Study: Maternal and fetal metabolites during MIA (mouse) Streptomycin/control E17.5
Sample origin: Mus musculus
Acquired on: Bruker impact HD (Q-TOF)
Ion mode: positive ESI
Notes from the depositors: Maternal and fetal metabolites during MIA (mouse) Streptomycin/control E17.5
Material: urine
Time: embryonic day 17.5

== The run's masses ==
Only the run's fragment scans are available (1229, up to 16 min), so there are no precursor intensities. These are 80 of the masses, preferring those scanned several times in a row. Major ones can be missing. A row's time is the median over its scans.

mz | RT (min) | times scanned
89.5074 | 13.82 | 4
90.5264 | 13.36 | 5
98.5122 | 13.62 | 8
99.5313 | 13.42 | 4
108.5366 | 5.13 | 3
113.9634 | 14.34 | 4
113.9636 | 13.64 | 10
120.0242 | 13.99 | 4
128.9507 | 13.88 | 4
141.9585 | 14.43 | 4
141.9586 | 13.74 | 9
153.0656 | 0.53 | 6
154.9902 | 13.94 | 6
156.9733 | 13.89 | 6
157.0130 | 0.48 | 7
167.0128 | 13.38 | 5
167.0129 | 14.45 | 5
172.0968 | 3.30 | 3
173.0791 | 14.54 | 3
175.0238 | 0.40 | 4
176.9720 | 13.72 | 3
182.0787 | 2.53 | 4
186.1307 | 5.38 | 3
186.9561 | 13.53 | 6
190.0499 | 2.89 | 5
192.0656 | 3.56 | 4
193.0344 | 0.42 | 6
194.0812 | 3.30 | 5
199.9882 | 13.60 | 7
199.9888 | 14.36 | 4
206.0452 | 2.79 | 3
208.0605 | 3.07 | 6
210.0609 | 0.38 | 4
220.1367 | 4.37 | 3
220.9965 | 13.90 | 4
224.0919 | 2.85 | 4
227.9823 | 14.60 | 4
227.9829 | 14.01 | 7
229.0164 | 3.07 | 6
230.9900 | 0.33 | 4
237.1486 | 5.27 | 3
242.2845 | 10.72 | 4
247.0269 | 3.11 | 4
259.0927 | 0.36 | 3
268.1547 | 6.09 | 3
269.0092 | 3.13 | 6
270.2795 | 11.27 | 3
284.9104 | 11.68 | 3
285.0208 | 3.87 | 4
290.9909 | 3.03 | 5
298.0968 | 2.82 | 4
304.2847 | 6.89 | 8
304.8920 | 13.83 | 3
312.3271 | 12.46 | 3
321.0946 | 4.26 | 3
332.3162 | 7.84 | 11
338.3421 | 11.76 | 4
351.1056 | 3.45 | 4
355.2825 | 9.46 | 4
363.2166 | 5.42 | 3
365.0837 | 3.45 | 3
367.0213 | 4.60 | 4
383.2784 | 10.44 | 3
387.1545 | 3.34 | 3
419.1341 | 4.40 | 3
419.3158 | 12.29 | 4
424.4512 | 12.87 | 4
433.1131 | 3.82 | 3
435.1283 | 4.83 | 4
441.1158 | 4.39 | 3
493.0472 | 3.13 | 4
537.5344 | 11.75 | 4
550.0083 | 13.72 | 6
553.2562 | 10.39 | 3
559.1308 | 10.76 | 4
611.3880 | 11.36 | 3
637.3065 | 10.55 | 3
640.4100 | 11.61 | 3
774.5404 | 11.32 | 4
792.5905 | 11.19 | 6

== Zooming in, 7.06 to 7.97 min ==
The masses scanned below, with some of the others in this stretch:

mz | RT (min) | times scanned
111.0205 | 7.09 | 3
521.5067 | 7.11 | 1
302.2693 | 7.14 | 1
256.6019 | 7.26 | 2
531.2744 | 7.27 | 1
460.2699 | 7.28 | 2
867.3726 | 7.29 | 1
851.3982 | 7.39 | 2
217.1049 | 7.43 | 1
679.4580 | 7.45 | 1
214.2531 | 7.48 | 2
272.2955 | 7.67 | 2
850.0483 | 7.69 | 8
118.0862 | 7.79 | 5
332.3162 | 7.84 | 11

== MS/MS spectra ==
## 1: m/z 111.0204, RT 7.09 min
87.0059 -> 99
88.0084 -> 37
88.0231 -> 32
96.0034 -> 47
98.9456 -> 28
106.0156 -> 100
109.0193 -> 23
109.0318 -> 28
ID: Tentative composition C2H8O3P+. Some main peaks are unassigned, so the spectrum may be mixed.

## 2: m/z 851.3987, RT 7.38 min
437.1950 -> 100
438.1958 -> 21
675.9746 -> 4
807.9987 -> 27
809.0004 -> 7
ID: Tentative composition C48H60NaO12+.

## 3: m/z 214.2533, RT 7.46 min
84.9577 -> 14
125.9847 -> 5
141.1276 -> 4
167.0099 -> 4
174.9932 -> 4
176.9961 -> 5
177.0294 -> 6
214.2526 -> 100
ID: Composition C14H32N+; not identified further.

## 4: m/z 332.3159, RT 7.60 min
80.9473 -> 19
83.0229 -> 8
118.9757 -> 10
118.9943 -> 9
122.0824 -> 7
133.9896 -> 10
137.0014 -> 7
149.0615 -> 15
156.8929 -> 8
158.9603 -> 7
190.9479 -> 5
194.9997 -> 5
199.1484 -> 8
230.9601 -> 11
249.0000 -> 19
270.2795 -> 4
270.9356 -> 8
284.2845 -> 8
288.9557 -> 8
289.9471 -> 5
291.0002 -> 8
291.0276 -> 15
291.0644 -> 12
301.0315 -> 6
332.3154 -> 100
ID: Tentative composition C19H42NO3+. A better scan would help confirm this.

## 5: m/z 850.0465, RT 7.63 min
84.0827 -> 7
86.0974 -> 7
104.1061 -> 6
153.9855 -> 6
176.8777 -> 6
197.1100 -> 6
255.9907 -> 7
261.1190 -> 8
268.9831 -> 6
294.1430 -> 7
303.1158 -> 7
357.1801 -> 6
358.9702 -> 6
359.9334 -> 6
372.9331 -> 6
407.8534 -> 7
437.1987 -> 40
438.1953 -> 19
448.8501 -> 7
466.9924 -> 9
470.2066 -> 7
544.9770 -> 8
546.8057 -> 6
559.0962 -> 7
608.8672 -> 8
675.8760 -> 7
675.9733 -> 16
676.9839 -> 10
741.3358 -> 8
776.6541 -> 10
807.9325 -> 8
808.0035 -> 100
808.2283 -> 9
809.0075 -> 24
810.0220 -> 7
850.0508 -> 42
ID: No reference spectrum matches. No formula scored well. Mass differences fit C3H6 to 808.0035.

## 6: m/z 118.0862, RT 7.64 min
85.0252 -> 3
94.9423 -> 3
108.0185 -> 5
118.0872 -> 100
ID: Tentative composition C5H12NO2+.

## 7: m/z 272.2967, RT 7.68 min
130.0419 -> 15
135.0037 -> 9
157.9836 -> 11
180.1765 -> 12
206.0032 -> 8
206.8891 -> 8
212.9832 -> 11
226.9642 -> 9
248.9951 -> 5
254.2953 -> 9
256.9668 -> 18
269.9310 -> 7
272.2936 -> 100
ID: Tentative composition C17H38NO+. A better scan would help confirm this.

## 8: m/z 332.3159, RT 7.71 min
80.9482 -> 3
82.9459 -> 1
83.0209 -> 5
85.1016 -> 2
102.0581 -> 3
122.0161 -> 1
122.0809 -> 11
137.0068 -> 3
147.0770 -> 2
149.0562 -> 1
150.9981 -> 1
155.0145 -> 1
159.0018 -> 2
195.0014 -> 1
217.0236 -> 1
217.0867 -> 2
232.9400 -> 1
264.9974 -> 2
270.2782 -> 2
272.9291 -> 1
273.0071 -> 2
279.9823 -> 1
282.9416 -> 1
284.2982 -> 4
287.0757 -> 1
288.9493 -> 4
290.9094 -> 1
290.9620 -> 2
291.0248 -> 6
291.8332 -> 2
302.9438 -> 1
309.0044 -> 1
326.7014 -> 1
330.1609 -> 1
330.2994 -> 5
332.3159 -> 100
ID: Tentative composition C19H42NO3+.

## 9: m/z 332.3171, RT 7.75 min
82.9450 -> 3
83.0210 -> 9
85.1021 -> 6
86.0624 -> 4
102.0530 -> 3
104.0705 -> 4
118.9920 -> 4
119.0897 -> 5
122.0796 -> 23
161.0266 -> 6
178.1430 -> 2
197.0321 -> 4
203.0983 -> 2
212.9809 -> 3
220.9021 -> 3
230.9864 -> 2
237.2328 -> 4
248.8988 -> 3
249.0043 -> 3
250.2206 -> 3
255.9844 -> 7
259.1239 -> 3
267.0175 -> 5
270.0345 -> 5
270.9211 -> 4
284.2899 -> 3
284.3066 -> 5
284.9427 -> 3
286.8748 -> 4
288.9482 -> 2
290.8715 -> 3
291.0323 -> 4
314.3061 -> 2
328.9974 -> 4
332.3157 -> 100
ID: Composition C19H42NO3+; not identified further. A better scan would help confirm this.

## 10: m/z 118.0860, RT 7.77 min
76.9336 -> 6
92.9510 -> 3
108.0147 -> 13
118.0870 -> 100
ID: Tentative composition C5H12NO2+. A better scan would help confirm this.

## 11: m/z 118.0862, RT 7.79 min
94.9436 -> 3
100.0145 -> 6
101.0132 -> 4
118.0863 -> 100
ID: Tentative composition C5H12NO2+.

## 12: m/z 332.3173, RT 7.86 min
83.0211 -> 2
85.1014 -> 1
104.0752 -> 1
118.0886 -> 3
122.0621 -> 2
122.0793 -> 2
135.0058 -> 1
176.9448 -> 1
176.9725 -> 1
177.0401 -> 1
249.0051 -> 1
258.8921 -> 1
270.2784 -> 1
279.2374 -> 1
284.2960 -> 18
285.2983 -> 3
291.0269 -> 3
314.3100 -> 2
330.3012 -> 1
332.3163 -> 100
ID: Tentative composition C19H42NO3+.
Annotated peaks:
- 85.1014 C6H13+
- 270.2784 C17H36NO+ (C2H6O2 lost)
- 284.2960 C18H38NO+ (CH4O2 lost)
- 332.3163 precursor

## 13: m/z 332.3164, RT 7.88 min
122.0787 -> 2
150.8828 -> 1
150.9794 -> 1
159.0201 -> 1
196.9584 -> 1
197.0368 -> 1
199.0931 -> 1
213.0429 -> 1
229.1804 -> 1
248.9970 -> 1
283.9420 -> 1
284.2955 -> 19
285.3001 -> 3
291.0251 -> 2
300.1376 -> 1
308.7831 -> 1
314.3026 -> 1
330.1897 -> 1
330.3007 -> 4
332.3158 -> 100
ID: Tentative composition C19H42NO3+.
Annotated peaks:
- 284.2955 C18H38NO+ (CH4O2 lost)
- 332.3158 precursor

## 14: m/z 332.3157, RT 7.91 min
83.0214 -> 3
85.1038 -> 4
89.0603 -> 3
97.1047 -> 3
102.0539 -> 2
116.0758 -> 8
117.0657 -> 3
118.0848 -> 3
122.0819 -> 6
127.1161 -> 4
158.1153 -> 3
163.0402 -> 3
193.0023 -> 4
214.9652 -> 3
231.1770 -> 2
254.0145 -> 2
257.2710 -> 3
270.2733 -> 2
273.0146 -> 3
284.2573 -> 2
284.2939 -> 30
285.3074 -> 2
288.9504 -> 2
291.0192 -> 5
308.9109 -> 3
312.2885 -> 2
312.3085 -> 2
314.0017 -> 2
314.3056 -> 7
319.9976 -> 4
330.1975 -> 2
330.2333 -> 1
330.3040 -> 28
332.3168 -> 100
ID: Tentative composition C19H42NO3+.

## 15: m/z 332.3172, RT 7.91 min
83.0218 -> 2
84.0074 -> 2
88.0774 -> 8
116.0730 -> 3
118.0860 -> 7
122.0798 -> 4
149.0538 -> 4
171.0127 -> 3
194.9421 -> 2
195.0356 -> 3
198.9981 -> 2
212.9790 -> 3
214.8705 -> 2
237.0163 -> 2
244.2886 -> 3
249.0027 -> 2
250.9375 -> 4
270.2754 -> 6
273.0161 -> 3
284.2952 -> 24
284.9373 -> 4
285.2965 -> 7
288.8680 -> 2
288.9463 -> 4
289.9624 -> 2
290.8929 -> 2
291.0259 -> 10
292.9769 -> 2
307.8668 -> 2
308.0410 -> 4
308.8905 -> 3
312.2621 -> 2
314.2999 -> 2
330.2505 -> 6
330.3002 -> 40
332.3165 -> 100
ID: Tentative composition C19H42NO3+.

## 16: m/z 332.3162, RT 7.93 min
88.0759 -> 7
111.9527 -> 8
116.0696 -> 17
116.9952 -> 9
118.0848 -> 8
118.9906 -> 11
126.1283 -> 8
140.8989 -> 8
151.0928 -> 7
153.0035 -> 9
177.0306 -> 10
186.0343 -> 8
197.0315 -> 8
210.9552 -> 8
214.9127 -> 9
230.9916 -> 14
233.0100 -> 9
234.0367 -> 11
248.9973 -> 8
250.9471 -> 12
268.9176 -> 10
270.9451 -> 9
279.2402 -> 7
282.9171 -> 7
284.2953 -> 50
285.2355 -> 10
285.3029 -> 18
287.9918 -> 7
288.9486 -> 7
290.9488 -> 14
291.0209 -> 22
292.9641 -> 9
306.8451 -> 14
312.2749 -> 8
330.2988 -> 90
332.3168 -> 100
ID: Tentative composition C19H42NO3+.

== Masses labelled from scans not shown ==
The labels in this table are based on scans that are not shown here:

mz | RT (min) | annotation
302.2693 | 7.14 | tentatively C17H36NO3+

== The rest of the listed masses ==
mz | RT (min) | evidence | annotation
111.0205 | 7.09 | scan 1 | tentatively C2H8O3P+ (the spectrum may be mixed)
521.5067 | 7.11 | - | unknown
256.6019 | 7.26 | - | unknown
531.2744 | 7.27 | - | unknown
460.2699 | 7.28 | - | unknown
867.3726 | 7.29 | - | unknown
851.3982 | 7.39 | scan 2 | tentatively C48H60NaO12+
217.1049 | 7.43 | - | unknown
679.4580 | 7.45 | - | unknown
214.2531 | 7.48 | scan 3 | probably C14H32N+
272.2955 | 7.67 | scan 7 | tentatively C17H38NO+
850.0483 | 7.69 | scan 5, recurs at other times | unknown (perhaps background, or a peak's tail)
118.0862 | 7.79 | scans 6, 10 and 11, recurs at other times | tentatively C5H12NO2+ (perhaps background, or a peak's tail)
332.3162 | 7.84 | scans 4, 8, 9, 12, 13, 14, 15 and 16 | tentatively C19H42NO3+